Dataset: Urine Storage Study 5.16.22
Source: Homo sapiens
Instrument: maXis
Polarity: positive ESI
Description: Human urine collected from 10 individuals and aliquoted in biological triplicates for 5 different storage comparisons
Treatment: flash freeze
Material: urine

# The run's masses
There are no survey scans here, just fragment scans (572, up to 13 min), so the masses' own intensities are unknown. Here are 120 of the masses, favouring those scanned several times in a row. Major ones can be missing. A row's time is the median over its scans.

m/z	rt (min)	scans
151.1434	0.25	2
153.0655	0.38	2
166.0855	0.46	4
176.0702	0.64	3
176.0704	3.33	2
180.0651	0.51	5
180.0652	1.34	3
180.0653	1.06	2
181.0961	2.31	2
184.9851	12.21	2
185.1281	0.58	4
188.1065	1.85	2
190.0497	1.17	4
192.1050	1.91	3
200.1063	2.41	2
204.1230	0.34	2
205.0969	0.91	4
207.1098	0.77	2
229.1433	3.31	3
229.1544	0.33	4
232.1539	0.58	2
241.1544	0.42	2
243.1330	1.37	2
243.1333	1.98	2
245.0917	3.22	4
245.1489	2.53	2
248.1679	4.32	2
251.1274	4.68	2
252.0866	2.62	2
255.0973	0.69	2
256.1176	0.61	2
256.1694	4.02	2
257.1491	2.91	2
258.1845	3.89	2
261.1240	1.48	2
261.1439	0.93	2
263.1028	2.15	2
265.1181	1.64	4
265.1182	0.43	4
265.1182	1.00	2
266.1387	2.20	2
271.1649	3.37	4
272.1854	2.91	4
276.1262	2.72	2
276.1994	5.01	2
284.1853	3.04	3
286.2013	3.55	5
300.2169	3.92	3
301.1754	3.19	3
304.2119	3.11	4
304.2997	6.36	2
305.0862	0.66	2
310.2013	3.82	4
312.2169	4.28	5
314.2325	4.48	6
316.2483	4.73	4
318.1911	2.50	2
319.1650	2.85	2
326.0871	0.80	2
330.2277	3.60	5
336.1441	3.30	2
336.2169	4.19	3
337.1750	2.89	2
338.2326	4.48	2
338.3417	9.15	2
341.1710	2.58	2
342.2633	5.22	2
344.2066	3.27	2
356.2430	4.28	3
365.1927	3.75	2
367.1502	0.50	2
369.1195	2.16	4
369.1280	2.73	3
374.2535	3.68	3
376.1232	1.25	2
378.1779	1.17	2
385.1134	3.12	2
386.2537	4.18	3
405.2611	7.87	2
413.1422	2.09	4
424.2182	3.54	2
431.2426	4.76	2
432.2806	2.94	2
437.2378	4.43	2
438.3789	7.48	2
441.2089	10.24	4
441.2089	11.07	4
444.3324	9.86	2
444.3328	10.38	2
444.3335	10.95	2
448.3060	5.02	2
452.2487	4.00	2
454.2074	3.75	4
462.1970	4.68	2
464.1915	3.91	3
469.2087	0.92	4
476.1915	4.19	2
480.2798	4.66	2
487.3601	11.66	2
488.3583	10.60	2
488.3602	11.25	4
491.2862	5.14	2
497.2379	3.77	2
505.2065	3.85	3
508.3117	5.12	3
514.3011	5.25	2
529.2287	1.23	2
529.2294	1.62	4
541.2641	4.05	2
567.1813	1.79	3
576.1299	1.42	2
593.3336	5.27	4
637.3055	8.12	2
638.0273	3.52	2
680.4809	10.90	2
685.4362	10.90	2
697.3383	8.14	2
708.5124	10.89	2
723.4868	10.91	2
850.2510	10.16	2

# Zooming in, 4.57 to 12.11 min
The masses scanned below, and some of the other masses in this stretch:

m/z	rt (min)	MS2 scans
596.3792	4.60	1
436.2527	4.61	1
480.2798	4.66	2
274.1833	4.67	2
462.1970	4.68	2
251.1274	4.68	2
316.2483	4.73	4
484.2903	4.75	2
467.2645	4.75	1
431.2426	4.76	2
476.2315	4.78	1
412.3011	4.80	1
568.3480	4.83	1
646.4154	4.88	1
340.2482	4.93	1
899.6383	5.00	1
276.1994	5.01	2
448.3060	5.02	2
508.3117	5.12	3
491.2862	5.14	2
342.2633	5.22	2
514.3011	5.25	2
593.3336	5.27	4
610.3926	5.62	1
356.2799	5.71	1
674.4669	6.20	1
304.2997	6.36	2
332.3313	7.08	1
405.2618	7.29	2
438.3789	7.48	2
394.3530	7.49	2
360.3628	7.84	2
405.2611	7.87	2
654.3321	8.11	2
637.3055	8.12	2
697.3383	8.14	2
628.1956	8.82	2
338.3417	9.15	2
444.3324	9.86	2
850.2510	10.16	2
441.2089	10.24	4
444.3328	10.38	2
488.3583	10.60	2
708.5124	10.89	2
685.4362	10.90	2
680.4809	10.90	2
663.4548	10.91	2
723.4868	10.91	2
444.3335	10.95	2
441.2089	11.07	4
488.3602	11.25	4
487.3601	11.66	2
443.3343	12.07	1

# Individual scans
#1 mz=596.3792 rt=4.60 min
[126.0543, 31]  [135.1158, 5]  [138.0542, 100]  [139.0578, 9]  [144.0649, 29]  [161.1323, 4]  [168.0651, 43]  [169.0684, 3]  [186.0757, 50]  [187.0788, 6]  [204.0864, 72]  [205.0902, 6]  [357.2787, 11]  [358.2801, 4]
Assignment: [M+H]+ of C32H53NO9; a weak lead is CC(=O)NC1C(OC2CC3C4CCC(C(C)CCC(=O)O)C4(C)CCC3C3(C)CCC(O)CC23)OC(CO)C(O)C1O or something close to it. Likely class: Steroids and steroid derivatives.
Chance of each structure for C32H53NO9 [M+H]+: CC(=O)NC1C(OC2CC3C4CCC(C(C)CCC(=O)O)C4(C)CCC3C3(C)CCC(O)CC23)OC(CO)C(O)C1O 0.11; CC(=O)NC1C(OC2CCC3(C)C(C2)CC(O)C2C3CCC3(C)C(C(C)CCC(=O)O)CCC23)OC(CO)C(O)C1O 0.08; CC(=O)NC1C(OC2CC3CC(O)CCC3(C)C3CCC4(C)C(C(C)CCC(=O)O)CCC4C23)OC(CO)C(O)C1O 0.05; CC(=O)NC1C(OC2CCC3(C)C(CCC4C3CC(O)C3(C)C(C(C)CCC(=O)O)CCC43)C2)OC(CO)C(O)C1O 0.05; CC(=O)NC1C(OC2CCC3(C)C(C2)C(O)CC2C4CCC(C(C)CCC(=O)O)C4(C)CCC23)OC(CO)C(O)C1O 0.04; something else 0.67
Annotated peaks: 357.2787 = C24H37O2+; 204.0864 = C8H14NO5+; 186.0757 = C8H12NO4+; 168.0651 = C8H10NO3+; 161.1323 = C12H17+; 144.0649 = C6H10NO3+; 138.0542 = C7H8NO2+; 135.1158 = C10H15+; 126.0543 = C6H8NO2+

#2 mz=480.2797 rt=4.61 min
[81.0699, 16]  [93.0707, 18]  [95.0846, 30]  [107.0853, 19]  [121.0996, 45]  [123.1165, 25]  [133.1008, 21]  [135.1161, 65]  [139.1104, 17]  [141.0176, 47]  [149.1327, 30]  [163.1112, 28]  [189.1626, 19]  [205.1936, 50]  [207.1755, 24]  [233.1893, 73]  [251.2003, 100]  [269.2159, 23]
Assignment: Likely formula C22H38O10 ([M+NH4]+, ion C22H42NO10+).
Annotated peaks: 251.2003 = C16H27O2+; 233.1893 = C16H25O+; 205.1936 = C15H25+; 189.1626 = C14H21+; 163.1112 = C11H15O+; 149.1327 = C11H17+; 141.0176 = C6H5O4+; 139.1104 = C9H15O+; 135.1161 = C10H15+; 133.1008 = C10H13+; 123.1165 = C9H15+; 107.0853 = C8H11+; 95.0846 = C7H11+; 81.0699 = C6H9+

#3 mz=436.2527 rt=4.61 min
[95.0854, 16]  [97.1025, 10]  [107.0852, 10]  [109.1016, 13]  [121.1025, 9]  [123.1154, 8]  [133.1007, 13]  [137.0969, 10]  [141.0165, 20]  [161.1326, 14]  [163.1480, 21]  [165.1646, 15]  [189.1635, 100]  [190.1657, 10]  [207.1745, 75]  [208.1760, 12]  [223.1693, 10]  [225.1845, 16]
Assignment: Likely formula C20H34O9 ([M+NH4]+, ion C20H38NO9+).
Annotated peaks: 225.1845 = C14H25O2+; 223.1693 = C14H23O2+; 207.1745 = C14H23O+; 189.1635 = C14H21+; 163.1480 = C12H19+; 161.1326 = C12H17+; 133.1007 = C10H13+; 109.1016 = C8H13+; 107.0852 = C8H11+; 95.0854 = C7H11+

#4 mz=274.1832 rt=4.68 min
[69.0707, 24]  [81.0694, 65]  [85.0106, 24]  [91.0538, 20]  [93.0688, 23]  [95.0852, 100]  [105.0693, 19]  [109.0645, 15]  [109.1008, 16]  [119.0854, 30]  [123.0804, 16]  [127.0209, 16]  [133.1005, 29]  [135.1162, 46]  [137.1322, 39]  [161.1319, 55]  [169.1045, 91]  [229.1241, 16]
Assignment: Tentative composition C14H28NO2S+.
Annotated peaks: 229.1241 = C12H21O2S+; 169.1045 = C10H17S+; 161.1319 = C12H17+; 137.1322 = C10H17+; 135.1162 = C10H15+; 133.1005 = C10H13+; 127.0209 = C6H7OS+; 123.0804 = C8H11O+; 119.0854 = C9H11+; 109.1008 = C8H13+; 109.0645 = C7H9O+; 105.0693 = C8H9+; 95.0852 = C7H11+; 93.0688 = C7H9+; 91.0538 = C7H7+; 85.0106 = C4H5S+; 81.0694 = C6H9+; 69.0707 = C5H9+

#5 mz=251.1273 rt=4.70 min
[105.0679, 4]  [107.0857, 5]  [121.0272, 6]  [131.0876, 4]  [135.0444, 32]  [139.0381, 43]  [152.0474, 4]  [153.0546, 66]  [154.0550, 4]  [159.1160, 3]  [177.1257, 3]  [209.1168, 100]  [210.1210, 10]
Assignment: Likely formula C14H18O4 ([M+H]+, ion C14H19O4+).
Annotated peaks: 209.1168 = C12H17O3+; 153.0546 = C8H9O3+; 139.0381 = C7H7O3+; 135.0444 = C8H7O2+; 121.0272 = C7H5O2+; 107.0857 = C8H11+

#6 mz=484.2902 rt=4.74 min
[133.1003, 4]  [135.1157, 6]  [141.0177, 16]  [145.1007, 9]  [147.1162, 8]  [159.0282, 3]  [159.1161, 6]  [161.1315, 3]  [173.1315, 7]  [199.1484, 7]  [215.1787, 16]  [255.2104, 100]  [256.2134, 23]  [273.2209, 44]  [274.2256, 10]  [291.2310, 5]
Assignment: [M+NH4]+ of C25H38O8; probably Androsterone glucuronide, CC12CCC3C(CCC4CC(OC5OC(C(=O)O)C(O)C(O)C5O)CCC43C)C1CCC2=O or a near isomer. Likely class: Steroids and steroid derivatives.
Annotated peaks: 291.2310 = C19H31O2+; 273.2209 = C19H29O+; 255.2104 = C19H27+; 215.1787 = C16H23+; 199.1484 = C15H19+; 173.1315 = C13H17+; 159.1161 = C12H15+; 147.1162 = C11H15+; 145.1007 = C11H13+; 141.0177 = C6H5O4+; 135.1157 = C10H15+

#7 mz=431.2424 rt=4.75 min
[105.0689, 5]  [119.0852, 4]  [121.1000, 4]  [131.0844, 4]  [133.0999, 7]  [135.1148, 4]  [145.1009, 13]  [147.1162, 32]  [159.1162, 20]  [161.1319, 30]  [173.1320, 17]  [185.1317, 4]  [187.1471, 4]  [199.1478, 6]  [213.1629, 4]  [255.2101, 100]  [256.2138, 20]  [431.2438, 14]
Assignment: Elutes with scan 6, and together they fit one molecule, C25H38O8, as [M+NH4]+ there and [M+H-2H2O]+ here. [M+H-2H2O]+ of C25H38O8; probably Androsterone glucuronide, CC12CCC3C(CCC4CC(OC5OC(C(=O)O)C(O)C(O)C5O)CCC43C)C1CCC2=O or a near isomer. Likely class: Steroids and steroid derivatives.
Annotated peaks: 431.2438 = C25H35O6+ (precursor); 255.2101 = C19H27+; 213.1629 = C16H21+; 199.1478 = C15H19+; 173.1320 = C13H17+; 161.1319 = C12H17+; 159.1162 = C12H15+; 147.1162 = C11H15+; 145.1009 = C11H13+; 133.0999 = C10H13+; 121.1000 = C9H13+; 119.0852 = C9H11+; 105.0689 = C8H9+

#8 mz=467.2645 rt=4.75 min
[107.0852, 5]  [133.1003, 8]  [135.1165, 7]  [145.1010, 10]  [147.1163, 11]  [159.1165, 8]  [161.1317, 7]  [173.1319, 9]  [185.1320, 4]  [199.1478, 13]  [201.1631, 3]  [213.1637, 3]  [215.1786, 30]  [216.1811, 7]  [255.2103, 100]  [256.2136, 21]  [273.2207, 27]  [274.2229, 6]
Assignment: Comes out with scan 6, and together they fit one molecule, C25H38O8, as [M+NH4]+ there and [M+H]+ here. [M+H]+ of C25H38O8; a weak lead is Androsterone glucuronide, CC12CCC3C(CCC4CC(OC5OC(C(=O)O)C(O)C(O)C5O)CCC43C)C1CCC2=O or something close to it. Likely class: Steroids and steroid derivatives.
Annotated peaks: 273.2207 = C19H29O+; 255.2103 = C19H27+; 215.1786 = C16H23+; 199.1478 = C15H19+; 185.1320 = C14H17+; 173.1319 = C13H17+; 161.1317 = C12H17+; 159.1165 = C12H15+; 147.1163 = C11H15+; 145.1010 = C11H13+; 135.1165 = C10H15+; 133.1003 = C10H13+; 107.0852 = C8H11+

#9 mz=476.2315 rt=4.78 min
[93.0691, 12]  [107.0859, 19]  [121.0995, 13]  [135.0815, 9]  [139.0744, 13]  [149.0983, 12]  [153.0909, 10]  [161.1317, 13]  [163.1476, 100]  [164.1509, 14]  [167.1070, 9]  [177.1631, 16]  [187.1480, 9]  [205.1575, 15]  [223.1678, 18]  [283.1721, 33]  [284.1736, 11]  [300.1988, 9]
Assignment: Small ions: 163.1476 C12H19+, 161.1317 C12H17+, 153.0909 C9H13O2+, 107.0859 C8H11+, 93.0691 C7H9+.

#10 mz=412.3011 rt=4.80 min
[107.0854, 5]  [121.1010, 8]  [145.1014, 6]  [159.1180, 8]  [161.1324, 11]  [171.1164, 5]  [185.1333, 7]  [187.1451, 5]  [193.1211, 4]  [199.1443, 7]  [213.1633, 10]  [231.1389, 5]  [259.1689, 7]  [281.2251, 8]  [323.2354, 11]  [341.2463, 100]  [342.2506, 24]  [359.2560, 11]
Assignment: Small ions: 171.1164 C13H15+, 161.1324 C12H17+, 145.1014 C11H13+, 121.1010 C9H13+, 107.0854 C8H11+.

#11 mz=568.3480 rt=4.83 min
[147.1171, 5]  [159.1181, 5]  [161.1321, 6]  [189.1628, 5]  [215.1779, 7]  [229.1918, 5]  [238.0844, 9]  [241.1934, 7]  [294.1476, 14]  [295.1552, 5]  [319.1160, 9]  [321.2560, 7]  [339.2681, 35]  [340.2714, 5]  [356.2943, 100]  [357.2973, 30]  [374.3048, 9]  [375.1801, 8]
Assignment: Likely formula C30H49NO9 ([M+H]+, ion C30H50NO9+). Likely class: Steroids and steroid derivatives.
Chance of each structure for C30H49NO9 [M+H]+: CC(CCC(N)=O)C1CCC2C3CCC4CC(OC5OC(C(=O)O)C(O)C(O)C5O)CCC4(C)C3CC(O)C12C (in silico) 0.18; something else 0.82
Annotated peaks: 374.3048 = C24H40NO2+; 356.2943 = C24H38NO+; 339.2681 = C24H35O+; 294.1476 = C19H20NO2+; 241.1934 = C18H25+; 238.0844 = C15H12NO2+; 215.1779 = C16H23+; 189.1628 = C14H21+; 161.1321 = C12H17+; 147.1171 = C11H15+

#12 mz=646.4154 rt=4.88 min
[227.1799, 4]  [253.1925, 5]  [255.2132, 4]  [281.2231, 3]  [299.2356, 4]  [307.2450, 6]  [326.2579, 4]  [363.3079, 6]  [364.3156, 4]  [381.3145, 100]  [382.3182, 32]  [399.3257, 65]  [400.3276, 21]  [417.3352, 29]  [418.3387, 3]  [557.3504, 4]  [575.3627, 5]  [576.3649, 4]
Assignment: Likely formula C33H56O11 ([M+NH4]+, ion C33H60NO11+).

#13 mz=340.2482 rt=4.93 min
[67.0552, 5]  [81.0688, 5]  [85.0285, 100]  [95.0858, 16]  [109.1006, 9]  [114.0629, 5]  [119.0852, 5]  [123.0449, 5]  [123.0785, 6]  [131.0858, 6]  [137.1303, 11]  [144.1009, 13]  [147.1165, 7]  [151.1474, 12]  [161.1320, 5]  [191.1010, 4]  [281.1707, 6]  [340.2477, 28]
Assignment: Composition C19H34NO4+; not identified further. Likely class: Fatty Acyls.
Annotated peaks: 340.2477 = C19H34NO4+ (precursor); 161.1320 = C12H17+; 151.1474 = C11H19+; 147.1165 = C11H15+; 144.1009 = C7H14NO2+; 131.0858 = C10H11+; 119.0852 = C9H11+; 109.1006 = C8H13+; 95.0858 = C7H11+; 85.0285 = C4H5O2+; 81.0688 = C6H9+

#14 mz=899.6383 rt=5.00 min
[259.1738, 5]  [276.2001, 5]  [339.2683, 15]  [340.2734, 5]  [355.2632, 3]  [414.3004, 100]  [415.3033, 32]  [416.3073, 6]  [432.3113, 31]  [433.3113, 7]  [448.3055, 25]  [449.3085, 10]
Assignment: Composition C52H87N2O10+; not identified further. Likely class: Steroids and steroid derivatives.
Annotated peaks: 448.3055 = C26H42NO5+; 414.3004 = C26H40NO3+; 339.2683 = C24H35O+

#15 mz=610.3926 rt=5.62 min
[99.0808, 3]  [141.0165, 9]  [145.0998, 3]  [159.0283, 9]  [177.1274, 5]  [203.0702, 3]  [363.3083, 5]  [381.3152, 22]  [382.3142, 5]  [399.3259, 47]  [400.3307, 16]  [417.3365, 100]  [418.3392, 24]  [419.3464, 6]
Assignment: Likely formula C33H52O9 ([M+NH4]+, ion C33H56NO9+). Likely class: Steroids and steroid derivatives.
Annotated peaks: 417.3365 = C27H45O3+; 399.3259 = C27H43O2+; 381.3152 = C27H41O+; 363.3083 = C20H43O5+; 177.1274 = C12H17O+; 159.0283 = C6H7O5+

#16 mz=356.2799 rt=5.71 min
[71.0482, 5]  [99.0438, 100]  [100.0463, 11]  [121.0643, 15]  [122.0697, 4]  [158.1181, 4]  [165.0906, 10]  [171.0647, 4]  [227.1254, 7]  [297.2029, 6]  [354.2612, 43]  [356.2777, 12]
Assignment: Tentative composition C20H38NO4+.
Annotated peaks: 356.2777 = C20H38NO4+ (precursor); 171.0647 = C8H11O4+; 165.0906 = C10H13O2+; 121.0643 = C8H9O+; 99.0438 = C5H7O2+; 71.0482 = C4H7O+

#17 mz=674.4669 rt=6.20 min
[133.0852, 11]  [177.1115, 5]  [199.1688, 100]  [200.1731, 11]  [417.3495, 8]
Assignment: Likely CCCCCCCCCC(=O)OCCOCCOCCOCCOCCOCCOCCOCCOCCOCCOCCO (C32H64O13, [M+NH4]+). Likely class: Fatty Acyls.
Chance of each structure for C32H64O13 [M+NH4]+: CCCCCCCCCC(=O)OCCOCCOCCOCCOCCOCCOCCOCCOCCOCCOCCO 0.75; something else 0.25
Annotated peaks: 199.1688 = C12H23O2+ (*CCOC(=O)CCCCCCCCC); 177.1115 = C8H17O4+ (*CCOCCOCCOCCO); 133.0852 = C6H13O3+ (*CCOCCOCCO)

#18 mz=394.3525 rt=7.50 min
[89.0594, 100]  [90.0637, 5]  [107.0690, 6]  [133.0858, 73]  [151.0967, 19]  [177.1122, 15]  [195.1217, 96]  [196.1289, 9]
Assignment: Likely formula C21H44O5 ([M+NH4]+, ion C21H48NO5+). Likely class: Organooxygen compounds.
Chance of each structure for C21H44O5 [M+NH4]+: 2-[2-[2-(2-tridecoxyethoxy)ethoxy]ethoxy]ethanol, CCCCCCCCCCCCCOCCOCCOCCOCCO 0.13; 2-[2-[2-(2-tridecan-7-yloxyethoxy)ethoxy]ethoxy]ethanol, CCCCCCC(CCCCCC)OCCOCCOCCOCCO 0.06; CCCCCCCCCCCC(C)OCCOCCOCCOCCO (in silico) 0.04; something else 0.77
Annotated peaks: 195.1217 = C8H19O5+; 151.0967 = C6H15O4+; 107.0690 = C4H11O3+

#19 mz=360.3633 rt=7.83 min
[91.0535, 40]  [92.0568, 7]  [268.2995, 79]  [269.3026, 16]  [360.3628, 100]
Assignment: Cetalkonium, CCCCCCCCCCCCCCCC[N+](C)(C)Cc1ccccc1 or a close isomer (C25H46N, [M]+). Likely class: Benzene and substituted derivatives.
Annotated peaks: 360.3628 = C25H46N+ (precursor); 268.2995 = C18H38N+; 91.0535 = C7H7+

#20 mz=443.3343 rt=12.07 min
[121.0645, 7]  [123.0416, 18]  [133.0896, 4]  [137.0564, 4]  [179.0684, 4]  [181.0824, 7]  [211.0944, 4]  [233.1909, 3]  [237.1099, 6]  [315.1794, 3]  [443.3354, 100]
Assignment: Formula candidates: C23H48NaO6+ 0.16. Small ions: 121.0645 C8H9O+.

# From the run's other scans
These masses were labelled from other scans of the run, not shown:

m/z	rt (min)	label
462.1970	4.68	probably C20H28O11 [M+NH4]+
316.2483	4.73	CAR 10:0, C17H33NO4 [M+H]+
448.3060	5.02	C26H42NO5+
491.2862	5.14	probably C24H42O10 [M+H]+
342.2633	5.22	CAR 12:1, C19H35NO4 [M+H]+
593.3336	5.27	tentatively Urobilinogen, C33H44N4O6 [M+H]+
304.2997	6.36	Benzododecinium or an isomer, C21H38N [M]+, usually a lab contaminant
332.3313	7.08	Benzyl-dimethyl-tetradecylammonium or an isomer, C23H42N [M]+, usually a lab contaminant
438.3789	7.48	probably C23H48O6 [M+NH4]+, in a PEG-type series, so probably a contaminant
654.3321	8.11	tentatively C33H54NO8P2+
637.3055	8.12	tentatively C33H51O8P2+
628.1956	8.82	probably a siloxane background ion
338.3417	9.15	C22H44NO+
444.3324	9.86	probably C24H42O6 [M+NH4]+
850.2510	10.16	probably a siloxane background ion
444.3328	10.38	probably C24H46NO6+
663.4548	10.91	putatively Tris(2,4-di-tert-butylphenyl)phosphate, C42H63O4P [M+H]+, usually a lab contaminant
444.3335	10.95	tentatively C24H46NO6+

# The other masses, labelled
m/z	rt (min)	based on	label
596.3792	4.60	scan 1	tentatively CC(=O)NC1C(OC2CC3C4CCC(C(C)CCC(=O)O)C4(C)CCC3C3(C)CCC(O)CC23)OC(CO)C(O)C1O or an isomer, C32H53NO9 [M+H]+
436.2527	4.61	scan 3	probably C20H34O9 [M+NH4]+
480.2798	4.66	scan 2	probably C22H38O10 [M+NH4]+
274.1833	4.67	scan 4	tentatively C14H28NO2S+
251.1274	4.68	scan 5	probably C14H18O4 [M+H]+
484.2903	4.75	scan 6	likely Androsterone glucuronide or an isomer, C25H38O8 [M+NH4]+
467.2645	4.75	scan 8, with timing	probably [M+H]+ of the molecule that gives 484.2903 (likely Androsterone glucuronide or an isomer)
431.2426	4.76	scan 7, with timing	probably [M+H-2H2O]+ of the molecule that gives 484.2903 (likely Androsterone glucuronide or an isomer)
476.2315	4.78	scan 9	unknown
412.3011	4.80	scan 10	unknown
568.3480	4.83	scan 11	probably C30H49NO9 [M+H]+
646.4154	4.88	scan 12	probably C33H56O11 [M+NH4]+
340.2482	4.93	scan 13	C19H34NO4+
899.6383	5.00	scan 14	C52H87N2O10+
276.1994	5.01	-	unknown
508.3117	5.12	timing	probably [M+NH4]+ of the molecule that gives 491.2862 (C24H42O10)
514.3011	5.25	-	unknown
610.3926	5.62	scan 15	probably C33H52O9 [M+NH4]+
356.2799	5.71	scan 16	tentatively C20H38NO4+
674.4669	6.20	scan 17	likely CCCCCCCCCC(=O)OCCOCCOCCOCCOCCOCCOCCOCCOCCOCCOCCO, C32H64O13 [M+NH4]+, usually a lab contaminant
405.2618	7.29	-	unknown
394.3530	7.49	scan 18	probably C21H44O5 [M+NH4]+, in a PEG-type series, so probably a contaminant
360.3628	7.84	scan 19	Cetalkonium or an isomer, C25H46N [M]+, usually a lab contaminant
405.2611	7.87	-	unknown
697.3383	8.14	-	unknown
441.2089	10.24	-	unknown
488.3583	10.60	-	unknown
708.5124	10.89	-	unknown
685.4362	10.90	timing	probably [M+Na]+ of the molecule that gives 663.4548 (putatively Tris(2,4-di-tert-butylphenyl)phosphate), usually a lab contaminant
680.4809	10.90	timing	probably [M+NH4]+ of the molecule that gives 663.4548 (putatively Tris(2,4-di-tert-butylphenyl)phosphate), usually a lab contaminant
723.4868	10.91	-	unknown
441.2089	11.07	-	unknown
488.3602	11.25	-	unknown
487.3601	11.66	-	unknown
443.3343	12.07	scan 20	unknown

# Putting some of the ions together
- At 4.75 min, 3 masses probably come from one molecule, likely Androsterone glucuronide or an isomer (C25H38O8): 484.2903 [M+NH4]+, 467.2645 [M+H]+ and 431.2426 [M+H-2H2O]+.
- At 5.14 min, 2 masses probably come from one molecule, C24H42O10: 491.2862 [M+H]+ and 508.3117 [M+NH4]+.
- At 10.91 min, 3 masses probably come from one molecule, putatively Tris(2,4-di-tert-butylphenyl)phosphate (C42H63O4P), usually a lab contaminant: 663.4548 [M+H]+, 685.4362 [M+Na]+ and 680.4809 [M+NH4]+.